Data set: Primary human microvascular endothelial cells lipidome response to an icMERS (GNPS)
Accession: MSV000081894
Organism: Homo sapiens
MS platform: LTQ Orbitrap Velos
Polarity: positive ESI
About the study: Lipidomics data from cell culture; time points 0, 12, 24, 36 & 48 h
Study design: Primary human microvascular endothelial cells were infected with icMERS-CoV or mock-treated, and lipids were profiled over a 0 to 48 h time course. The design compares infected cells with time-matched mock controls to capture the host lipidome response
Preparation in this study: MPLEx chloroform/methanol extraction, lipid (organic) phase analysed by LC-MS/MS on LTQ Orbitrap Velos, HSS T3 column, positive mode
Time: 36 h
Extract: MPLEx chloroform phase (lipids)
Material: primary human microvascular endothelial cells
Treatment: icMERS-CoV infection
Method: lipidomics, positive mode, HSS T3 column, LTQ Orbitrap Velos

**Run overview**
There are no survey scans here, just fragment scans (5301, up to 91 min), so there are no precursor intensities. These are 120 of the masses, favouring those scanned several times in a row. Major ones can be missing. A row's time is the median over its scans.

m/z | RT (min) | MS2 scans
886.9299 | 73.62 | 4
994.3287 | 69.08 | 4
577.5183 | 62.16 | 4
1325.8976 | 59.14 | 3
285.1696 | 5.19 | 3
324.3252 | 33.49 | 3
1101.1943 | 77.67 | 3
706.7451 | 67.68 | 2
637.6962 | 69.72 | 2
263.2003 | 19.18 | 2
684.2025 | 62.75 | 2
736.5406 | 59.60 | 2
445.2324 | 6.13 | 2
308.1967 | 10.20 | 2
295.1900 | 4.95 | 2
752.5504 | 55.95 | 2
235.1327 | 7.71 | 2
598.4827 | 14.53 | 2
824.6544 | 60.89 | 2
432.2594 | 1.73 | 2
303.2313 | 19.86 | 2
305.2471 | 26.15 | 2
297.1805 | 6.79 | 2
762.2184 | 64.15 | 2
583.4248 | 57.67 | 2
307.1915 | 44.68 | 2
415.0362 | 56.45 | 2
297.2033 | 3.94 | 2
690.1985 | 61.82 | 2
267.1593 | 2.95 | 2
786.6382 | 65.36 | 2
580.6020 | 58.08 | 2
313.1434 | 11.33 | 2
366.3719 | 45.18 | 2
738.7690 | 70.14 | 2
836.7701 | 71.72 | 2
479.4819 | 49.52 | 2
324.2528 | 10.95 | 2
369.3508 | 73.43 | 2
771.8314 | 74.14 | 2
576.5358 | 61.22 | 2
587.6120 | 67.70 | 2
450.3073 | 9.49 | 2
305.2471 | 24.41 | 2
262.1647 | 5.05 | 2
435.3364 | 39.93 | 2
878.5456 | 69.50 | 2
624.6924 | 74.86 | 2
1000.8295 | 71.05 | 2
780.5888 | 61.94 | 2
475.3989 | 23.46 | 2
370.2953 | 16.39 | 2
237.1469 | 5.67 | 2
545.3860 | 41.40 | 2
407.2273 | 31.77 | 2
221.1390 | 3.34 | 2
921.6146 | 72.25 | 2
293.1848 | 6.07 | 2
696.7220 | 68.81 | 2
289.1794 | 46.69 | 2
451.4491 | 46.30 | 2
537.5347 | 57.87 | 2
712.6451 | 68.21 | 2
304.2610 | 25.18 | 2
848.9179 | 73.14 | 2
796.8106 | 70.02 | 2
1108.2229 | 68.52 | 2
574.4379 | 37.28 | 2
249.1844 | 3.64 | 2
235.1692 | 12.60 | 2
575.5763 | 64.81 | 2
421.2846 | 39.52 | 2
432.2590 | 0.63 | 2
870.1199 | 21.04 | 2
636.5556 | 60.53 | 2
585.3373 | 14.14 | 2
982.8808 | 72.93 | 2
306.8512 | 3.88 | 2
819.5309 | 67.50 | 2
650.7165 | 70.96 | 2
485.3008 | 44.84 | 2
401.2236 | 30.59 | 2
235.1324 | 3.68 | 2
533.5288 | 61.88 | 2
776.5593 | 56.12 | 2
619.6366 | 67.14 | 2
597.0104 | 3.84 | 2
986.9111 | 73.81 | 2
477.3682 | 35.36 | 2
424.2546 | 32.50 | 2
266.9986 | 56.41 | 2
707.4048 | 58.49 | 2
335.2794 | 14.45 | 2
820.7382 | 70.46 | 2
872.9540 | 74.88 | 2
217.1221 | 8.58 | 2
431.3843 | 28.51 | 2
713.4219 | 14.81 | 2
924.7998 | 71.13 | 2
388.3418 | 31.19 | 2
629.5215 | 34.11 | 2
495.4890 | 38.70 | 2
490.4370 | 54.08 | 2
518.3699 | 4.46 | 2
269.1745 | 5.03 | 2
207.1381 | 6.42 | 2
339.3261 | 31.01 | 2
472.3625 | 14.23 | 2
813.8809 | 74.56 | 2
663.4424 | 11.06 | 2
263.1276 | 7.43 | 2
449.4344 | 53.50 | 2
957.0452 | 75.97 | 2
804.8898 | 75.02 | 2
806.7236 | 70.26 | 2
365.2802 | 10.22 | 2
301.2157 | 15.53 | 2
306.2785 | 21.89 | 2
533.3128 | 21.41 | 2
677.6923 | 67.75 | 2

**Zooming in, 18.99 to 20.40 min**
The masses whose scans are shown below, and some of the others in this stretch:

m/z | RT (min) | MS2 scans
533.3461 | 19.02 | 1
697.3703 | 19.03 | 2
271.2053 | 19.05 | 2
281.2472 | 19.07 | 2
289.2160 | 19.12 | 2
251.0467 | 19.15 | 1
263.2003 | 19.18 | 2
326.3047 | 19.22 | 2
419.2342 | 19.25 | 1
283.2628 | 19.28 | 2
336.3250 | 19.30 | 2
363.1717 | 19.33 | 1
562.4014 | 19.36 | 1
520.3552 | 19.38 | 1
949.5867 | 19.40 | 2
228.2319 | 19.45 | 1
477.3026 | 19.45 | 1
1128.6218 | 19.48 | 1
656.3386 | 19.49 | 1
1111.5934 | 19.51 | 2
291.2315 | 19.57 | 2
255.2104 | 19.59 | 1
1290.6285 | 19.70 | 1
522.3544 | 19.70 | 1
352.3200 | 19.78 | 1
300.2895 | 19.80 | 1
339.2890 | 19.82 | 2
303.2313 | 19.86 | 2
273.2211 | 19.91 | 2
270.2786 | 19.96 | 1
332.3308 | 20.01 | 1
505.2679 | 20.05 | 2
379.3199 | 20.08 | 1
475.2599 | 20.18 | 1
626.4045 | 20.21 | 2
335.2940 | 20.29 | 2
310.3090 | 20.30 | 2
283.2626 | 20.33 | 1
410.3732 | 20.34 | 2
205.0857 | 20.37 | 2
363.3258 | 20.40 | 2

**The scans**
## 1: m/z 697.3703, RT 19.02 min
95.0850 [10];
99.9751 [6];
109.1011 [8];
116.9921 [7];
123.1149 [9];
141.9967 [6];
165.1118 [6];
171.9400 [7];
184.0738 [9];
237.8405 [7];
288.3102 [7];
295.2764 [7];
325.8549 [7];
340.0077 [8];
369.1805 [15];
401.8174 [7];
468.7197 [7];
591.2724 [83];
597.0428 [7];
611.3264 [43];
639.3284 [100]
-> Small ions: 109.1011 C8H13+, 95.0850 C7H11+. Formula: undetermined. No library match.

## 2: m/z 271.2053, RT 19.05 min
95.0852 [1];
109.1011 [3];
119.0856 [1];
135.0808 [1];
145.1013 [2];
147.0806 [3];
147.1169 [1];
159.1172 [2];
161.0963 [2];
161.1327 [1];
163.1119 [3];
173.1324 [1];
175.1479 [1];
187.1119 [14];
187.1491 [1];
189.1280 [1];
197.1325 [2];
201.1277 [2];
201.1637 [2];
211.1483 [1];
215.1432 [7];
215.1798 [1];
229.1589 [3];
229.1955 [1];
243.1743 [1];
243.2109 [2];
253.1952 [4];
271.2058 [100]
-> Ion formula C19H27O+; adduct and structure open.
Peaks:
- 95.0852 = C7H11+
- 109.1011 = C8H13+
- 119.0856 = C9H11+
- 135.0808 = C9H11O+
- 145.1013 = C11H13+
- 147.0806 = C10H11O+
- 147.1169 = C11H15+
- 159.1172 = C12H15+
- 161.0963 = C11H13O+
- 161.1327 = C12H17+
- 163.1119 = C11H15O+
- 173.1324 = C13H17+ (C6H10O lost)
- 175.1479 = C13H19+ (C6H8O lost)
- 187.1119 = C13H15O+ (C6H12 lost)
- 187.1491 = C14H19+ (C5H8O lost)
- 189.1280 = C13H17O+ (C6H10 lost)
- 197.1325 = C15H17+ (C4H10O lost)
- 201.1277 = C14H17O+ (C5H10 lost)
- 201.1637 = C15H21+ (C4H6O lost)
- 211.1483 = C16H19+ (C3H8O lost)
- 215.1432 = C15H19O+ (C4H8 lost)
- 215.1798 = C16H23+ (C3H4O lost)
- 229.1589 = C16H21O+ (C3H6 lost)
- 229.1955 = C17H25+ (C2H2O lost)
- 243.1743 = C17H23O+ (C2H4 lost)
- 243.2109 = C18H27+ (CO lost)
- 253.1952 = C19H25+ (H2O lost)
- 271.2058 = precursor

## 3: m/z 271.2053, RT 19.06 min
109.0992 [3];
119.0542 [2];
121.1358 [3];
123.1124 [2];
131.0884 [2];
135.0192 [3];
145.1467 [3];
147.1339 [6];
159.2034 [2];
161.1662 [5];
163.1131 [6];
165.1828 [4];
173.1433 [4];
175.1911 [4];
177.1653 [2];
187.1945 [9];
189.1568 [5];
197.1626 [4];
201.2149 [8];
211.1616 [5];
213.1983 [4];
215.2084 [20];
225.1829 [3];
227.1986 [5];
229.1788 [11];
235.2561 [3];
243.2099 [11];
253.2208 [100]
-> Ion formula C19H27O+; adduct and structure open. A better scan would help confirm this. Much of the strong signal is not assigned to this ion.

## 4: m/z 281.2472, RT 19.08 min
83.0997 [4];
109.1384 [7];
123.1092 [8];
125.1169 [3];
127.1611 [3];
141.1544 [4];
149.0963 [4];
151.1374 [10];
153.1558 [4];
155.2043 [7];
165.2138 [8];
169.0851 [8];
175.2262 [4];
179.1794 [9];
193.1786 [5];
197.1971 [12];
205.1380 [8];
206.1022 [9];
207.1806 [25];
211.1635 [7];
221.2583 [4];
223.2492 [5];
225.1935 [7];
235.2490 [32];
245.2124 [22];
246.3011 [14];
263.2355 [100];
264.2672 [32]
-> Tentative composition C18H33O2+. Much of the strong signal is not assigned to this ion.

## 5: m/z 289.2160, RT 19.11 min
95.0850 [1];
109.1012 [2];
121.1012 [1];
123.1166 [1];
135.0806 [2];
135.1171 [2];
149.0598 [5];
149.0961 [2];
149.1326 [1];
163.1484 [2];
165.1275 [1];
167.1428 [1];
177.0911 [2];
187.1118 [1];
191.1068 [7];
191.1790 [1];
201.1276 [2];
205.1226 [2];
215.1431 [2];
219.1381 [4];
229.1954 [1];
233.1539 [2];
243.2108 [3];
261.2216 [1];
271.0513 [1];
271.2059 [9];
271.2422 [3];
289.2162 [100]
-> Ion formula C19H29O2+; adduct and structure open.
Peaks:
- 95.0850 = C7H11+
- 109.1012 = C8H13+
- 121.1012 = C9H13+
- 123.1166 = C9H15+
- 135.0806 = C9H11O+
- 135.1171 = C10H15+
- 149.0598 = C9H9O2+
- 149.0961 = C10H13O+
- 149.1326 = C11H17+
- 163.1484 = C12H19+
- 165.1275 = C11H17O+
- 167.1428 = C11H19O+
- 177.0911 = C11H13O2+
- 187.1118 = C13H15O+
- 191.1068 = C12H15O2+ (C7H14 lost)
- 191.1790 = C14H23+ (C5H6O2 lost)
- 201.1276 = C14H17O+ (C5H12O lost)
- 205.1226 = C13H17O2+ (C6H12 lost)
- 215.1431 = C15H19O+ (C4H10O lost)
- 219.1381 = C14H19O2+ (C5H10 lost)
- 229.1954 = C17H25+ (C2H4O2 lost)
- 233.1539 = C15H21O2+ (C4H8 lost)
- 243.2108 = C18H27+ (CH2O2 lost)
- 261.2216 = C18H29O+ (CO lost)
- 271.2059 = C19H27O+ (H2O lost)
- 289.2162 = precursor

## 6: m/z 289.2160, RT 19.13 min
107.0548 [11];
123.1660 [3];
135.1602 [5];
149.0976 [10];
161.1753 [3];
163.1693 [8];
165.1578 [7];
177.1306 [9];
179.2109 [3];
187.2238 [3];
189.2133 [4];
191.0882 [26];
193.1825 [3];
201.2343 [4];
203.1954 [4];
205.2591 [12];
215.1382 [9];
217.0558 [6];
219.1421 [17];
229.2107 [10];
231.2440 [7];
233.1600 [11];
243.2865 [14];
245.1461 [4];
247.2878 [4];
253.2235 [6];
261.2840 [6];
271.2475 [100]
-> Ion formula C19H29O2+; adduct and structure open. A better scan would help confirm this. Much of the strong signal is not assigned to this ion.

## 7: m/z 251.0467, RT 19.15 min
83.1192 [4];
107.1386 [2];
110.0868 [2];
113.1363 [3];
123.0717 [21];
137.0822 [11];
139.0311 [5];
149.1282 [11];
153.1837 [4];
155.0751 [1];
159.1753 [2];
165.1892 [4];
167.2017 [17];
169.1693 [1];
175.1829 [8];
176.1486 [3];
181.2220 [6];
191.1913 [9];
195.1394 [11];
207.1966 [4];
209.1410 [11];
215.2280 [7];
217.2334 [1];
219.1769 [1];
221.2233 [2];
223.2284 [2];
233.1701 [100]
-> Formula: undetermined. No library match.

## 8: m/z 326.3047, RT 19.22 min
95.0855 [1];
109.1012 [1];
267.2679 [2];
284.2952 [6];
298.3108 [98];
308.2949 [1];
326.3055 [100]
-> Ion formula C20H40NO2+; adduct and structure open.
Peaks:
- 284.2952 = C18H38NO+ (C2H2O lost)
- 298.3108 = C19H40NO+ (CO lost)
- 326.3055 = precursor

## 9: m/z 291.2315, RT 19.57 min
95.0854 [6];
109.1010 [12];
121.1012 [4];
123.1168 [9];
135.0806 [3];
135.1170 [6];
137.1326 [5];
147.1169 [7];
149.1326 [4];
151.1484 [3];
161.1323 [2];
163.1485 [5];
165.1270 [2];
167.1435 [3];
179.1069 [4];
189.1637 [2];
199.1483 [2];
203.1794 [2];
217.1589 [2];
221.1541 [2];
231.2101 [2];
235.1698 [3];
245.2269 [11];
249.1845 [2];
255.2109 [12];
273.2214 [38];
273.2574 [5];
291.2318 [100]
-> Likely formula C19H30O2 ([M+H]+, ion C19H31O2+).
Peaks:
- 95.0854 = C7H11+
- 109.1010 = C8H13+
- 121.1012 = C9H13+
- 123.1168 = C9H15+
- 135.0806 = C9H11O+
- 135.1170 = C10H15+
- 137.1326 = C10H17+
- 147.1169 = C11H15+
- 149.1326 = C11H17+
- 151.1484 = C11H19+
- 161.1323 = C12H17+
- 163.1485 = C12H19+
- 165.1270 = C11H17O+
- 167.1435 = C11H19O+
- 179.1069 = C11H15O2+
- 189.1637 = C14H21+
- 203.1794 = C15H23+ (C4H8O2 lost)
- 217.1589 = C15H21O+ (C4H10O lost)
- 221.1541 = C14H21O2+ (C5H10 lost)
- 231.2101 = C17H27+ (C2H4O2 lost)
- 235.1698 = C15H23O2+ (C4H8 lost)
- 245.2269 = C18H29+ (CH2O2 lost)
- 249.1845 = C16H25O2+ (C3H6 lost)
- 255.2109 = C19H27+ (2 H2O lost)
- 273.2214 = C19H29O+ (H2O lost)
- 291.2318 = precursor

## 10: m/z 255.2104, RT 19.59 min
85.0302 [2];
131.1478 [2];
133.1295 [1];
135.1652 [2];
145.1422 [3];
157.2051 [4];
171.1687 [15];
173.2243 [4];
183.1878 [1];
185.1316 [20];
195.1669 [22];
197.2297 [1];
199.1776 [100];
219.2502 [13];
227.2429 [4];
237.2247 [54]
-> Tentative composition C19H27+. May be an in-source fragment. Much of the strong signal is not assigned to this ion.

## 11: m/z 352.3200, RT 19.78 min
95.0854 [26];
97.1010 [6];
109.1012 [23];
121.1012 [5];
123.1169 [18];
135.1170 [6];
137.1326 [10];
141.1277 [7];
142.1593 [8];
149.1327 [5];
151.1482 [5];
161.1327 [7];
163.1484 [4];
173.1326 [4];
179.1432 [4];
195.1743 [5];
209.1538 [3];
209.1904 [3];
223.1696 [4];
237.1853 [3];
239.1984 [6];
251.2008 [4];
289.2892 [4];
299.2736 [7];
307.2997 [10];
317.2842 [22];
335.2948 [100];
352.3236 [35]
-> Ion formula C22H42NO2+; adduct and structure open.
Peaks:
- 95.0854 = C7H11+
- 97.1010 = C7H13+
- 109.1012 = C8H13+
- 121.1012 = C9H13+
- 123.1169 = C9H15+
- 135.1170 = C10H15+
- 137.1326 = C10H17+
- 141.1277 = C9H17O+
- 142.1593 = C9H20N+
- 149.1327 = C11H17+
- 151.1482 = C11H19+
- 161.1327 = C12H17+
- 163.1484 = C12H19+
- 179.1432 = C12H19O+
- 195.1743 = C13H23O+
- 251.2008 = C16H27O2+
- 289.2892 = C21H37+ (CH5NO2 lost)
- 299.2736 = C22H35+ (2 H2O + NH3 lost)
- 307.2997 = C21H39O+ (CH3NO lost)
- 317.2842 = C22H37O+ (H2O + NH3 lost)
- 335.2948 = C22H39O2+ (NH3 lost)
- 352.3236 = precursor

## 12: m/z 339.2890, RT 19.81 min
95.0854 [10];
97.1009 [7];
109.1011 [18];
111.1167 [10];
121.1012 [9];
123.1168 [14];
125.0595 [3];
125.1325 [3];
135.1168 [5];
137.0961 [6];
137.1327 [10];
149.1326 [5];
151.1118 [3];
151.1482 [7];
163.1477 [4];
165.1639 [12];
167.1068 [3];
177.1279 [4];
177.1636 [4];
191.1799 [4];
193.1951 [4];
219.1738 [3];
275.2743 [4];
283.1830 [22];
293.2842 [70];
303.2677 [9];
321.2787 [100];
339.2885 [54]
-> Likely formula C21H38O3 ([M+H]+, ion C21H39O3+).
Peaks:
- 95.0854 = C7H11+
- 97.1009 = C7H13+
- 109.1011 = C8H13+
- 111.1167 = C8H15+
- 121.1012 = C9H13+
- 123.1168 = C9H15+
- 135.1168 = C10H15+
- 137.0961 = C9H13O+
- 137.1327 = C10H17+
- 149.1326 = C11H17+
- 151.1482 = C11H19+
- 165.1639 = C12H21+
- 177.1636 = C13H21+
- 191.1799 = C14H23+
- 293.2842 = C20H37O+ (CH2O2 lost)
- 303.2677 = C21H35O+ (2 H2O lost)
- 321.2787 = C21H37O2+ (H2O lost)
- 339.2885 = precursor

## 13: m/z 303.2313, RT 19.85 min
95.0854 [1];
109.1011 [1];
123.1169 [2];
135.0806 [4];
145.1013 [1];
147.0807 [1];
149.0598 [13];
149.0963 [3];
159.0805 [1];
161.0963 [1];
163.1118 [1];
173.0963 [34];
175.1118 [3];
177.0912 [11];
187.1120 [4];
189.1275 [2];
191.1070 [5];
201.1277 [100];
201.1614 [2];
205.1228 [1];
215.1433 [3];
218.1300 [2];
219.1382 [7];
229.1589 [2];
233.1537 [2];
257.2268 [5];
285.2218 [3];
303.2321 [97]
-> Ion formula C20H31O2+; adduct and structure open.
Peaks:
- 135.0806 = C9H11O+
- 149.0598 = C9H9O2+
- 173.0963 = C12H13O+
- 177.0912 = C11H13O2+
- 191.1070 = C12H15O2+
- 201.1277 = C14H17O+
- 219.1382 = C14H19O2+ (C6H12 lost)
- 257.2268 = C19H29+ (CH2O2 lost)
- 303.2321 = precursor

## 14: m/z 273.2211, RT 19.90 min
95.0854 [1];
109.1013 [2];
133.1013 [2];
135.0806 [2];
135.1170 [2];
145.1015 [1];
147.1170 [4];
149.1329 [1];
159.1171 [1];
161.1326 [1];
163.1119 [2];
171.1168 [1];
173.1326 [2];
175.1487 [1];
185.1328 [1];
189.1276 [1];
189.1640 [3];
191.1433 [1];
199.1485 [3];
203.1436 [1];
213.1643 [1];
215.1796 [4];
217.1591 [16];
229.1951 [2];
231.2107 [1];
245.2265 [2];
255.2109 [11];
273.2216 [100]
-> Ion formula C19H29O+; adduct and structure open.
Peaks:
- 95.0854 = C7H11+
- 109.1013 = C8H13+
- 133.1013 = C10H13+
- 135.0806 = C9H11O+
- 135.1170 = C10H15+
- 145.1015 = C11H13+
- 147.1170 = C11H15+
- 149.1329 = C11H17+
- 159.1171 = C12H15+
- 161.1326 = C12H17+
- 163.1119 = C11H15O+
- 171.1168 = C13H15+
- 173.1326 = C13H17+
- 175.1487 = C13H19+ (C6H10O lost)
- 185.1328 = C14H17+ (C5H12O lost)
- 189.1276 = C13H17O+ (C6H12 lost)
- 189.1640 = C14H21+ (C5H8O lost)
- 191.1433 = C13H19O+ (C6H10 lost)
- 199.1485 = C15H19+ (C4H10O lost)
- 203.1436 = C14H19O+ (C5H10 lost)
- 213.1643 = C16H21+ (C3H8O lost)
- 215.1796 = C16H23+ (C3H6O lost)
- 217.1591 = C15H21O+ (C4H8 lost)
- 229.1951 = C17H25+ (C2H4O lost)
- 231.2107 = C17H27+ (C2H2O lost)
- 245.2265 = C18H29+ (CO lost)
- 255.2109 = C19H27+ (H2O lost)
- 273.2216 = precursor

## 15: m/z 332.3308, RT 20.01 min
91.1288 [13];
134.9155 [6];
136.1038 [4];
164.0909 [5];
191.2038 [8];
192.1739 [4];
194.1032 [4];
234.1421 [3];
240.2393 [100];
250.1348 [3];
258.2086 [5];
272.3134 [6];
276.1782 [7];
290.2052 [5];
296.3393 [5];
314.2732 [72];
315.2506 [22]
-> Tentative composition C23H42N+.

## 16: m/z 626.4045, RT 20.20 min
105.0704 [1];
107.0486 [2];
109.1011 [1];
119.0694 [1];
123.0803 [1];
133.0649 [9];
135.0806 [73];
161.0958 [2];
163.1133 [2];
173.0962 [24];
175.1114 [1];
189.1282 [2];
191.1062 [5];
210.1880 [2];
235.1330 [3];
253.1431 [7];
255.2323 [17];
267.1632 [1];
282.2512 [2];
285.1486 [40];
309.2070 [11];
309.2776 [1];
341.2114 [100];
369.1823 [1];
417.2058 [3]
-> Likely formula C37H52O7 ([M+NH4]+, ion C37H56NO7+). Likely class: Benzene and substituted derivatives.
Peaks:
- 133.0649 = C9H9O+
- 135.0806 = C9H11O+
- 173.0962 = C12H13O+
- 191.1062 = C12H15O2+
- 253.1431 = C14H21O4+
- 255.2323 = C16H31O2+
- 285.1486 = C18H21O3+
- 309.2070 = C18H29O4+
- 341.2114 = C22H29O3+

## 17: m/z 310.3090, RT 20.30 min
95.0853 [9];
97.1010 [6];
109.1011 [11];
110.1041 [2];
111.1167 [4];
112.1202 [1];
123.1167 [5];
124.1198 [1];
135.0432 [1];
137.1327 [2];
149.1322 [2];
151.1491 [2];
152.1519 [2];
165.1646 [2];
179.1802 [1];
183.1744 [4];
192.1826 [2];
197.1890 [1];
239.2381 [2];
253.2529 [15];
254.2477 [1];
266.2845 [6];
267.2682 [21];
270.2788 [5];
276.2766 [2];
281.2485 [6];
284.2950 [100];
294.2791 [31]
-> Ion formula C20H40NO+; adduct and structure open.
Peaks:
- 95.0853 = C7H11+
- 97.1010 = C7H13+
- 109.1011 = C8H13+
- 123.1167 = C9H15+
- 183.1744 = C12H23O+
- 253.2529 = C17H33O+ (C3H7N lost)
- 266.2845 = C18H36N+ (C2H4O lost)
- 267.2682 = C18H35O+ (C2H5N lost)
- 270.2788 = C17H36NO+ (C3H4 lost)
- 284.2950 = C18H38NO+ (C2H2 lost)
- 294.2791 = C19H36NO+ (CH4 lost)

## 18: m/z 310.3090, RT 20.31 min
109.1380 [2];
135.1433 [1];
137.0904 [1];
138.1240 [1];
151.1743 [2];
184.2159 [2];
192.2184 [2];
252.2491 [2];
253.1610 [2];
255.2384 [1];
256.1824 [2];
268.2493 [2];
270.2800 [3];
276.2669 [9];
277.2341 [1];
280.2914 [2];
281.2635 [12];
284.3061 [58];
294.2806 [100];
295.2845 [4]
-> Ion formula C20H40NO+; adduct and structure open. A better scan would help confirm this.
Peaks:
- 294.2806 = C19H36NO+ (CH4 lost)

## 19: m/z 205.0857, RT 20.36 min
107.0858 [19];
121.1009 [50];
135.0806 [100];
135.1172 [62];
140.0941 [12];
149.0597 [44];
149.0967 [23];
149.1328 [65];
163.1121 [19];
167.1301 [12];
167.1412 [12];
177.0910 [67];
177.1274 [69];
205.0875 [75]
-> Tentative composition C12H13O3+.
Peaks:
- 107.0858 = C8H11+ (C4H2O3 lost)
- 121.1009 = C9H13+ (C3O3 lost)
- 135.0806 = C9H11O+ (C3H2O2 lost)
- 149.0597 = C9H9O2+ (C3H4O lost)
- 149.0967 = C10H13O+ (C2O2 lost)
- 177.0910 = C11H13O2+ (CO lost)
- 205.0875 = precursor

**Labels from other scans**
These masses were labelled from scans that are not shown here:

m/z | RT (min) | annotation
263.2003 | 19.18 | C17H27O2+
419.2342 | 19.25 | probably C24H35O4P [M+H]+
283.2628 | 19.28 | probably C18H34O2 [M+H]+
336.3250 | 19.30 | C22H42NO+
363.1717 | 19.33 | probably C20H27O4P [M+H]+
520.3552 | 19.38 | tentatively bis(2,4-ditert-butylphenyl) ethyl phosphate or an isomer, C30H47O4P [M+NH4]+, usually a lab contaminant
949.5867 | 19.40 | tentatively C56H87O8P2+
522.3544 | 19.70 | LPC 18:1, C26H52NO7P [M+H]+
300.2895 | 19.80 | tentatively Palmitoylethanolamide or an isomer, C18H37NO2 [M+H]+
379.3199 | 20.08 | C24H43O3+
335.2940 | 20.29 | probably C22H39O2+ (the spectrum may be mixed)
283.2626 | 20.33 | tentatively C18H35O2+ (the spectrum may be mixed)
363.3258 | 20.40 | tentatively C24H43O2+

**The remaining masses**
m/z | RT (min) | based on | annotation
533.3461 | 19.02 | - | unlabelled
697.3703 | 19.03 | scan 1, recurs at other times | unlabelled (perhaps background, or a peak's tail)
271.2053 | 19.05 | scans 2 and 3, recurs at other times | C19H27O+ (perhaps background, or a peak's tail)
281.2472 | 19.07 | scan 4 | tentatively C18H33O2+ (the spectrum may be mixed)
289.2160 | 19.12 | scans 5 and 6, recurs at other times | C19H29O2+ (perhaps background, or a peak's tail)
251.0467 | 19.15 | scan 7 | unlabelled
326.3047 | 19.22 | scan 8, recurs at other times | C20H40NO2+ (perhaps background, or a peak's tail)
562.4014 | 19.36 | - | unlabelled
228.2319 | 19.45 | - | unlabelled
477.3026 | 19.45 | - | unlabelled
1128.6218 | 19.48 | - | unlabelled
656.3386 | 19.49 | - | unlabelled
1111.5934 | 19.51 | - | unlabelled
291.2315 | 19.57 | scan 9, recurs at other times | probably C19H30O2 [M+H]+ (perhaps background, or a peak's tail)
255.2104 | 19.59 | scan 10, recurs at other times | tentatively C19H27+ (the spectrum may be mixed) (perhaps background, or a peak's tail)
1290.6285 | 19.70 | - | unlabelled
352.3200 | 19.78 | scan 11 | C22H42NO2+
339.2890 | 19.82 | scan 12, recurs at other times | probably C21H38O3 [M+H]+ (perhaps background, or a peak's tail)
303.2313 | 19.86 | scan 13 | C20H31O2+
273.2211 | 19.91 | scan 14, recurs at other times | C19H29O+ (perhaps background, or a peak's tail)
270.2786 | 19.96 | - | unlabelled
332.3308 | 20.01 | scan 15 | tentatively C23H42N+
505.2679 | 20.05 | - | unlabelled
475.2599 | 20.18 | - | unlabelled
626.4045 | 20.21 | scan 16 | probably C37H52O7 [M+NH4]+
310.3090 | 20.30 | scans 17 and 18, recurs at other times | C20H40NO+ (perhaps background, or a peak's tail)
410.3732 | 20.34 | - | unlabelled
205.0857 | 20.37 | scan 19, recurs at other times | tentatively C12H13O3+ (perhaps background, or a peak's tail)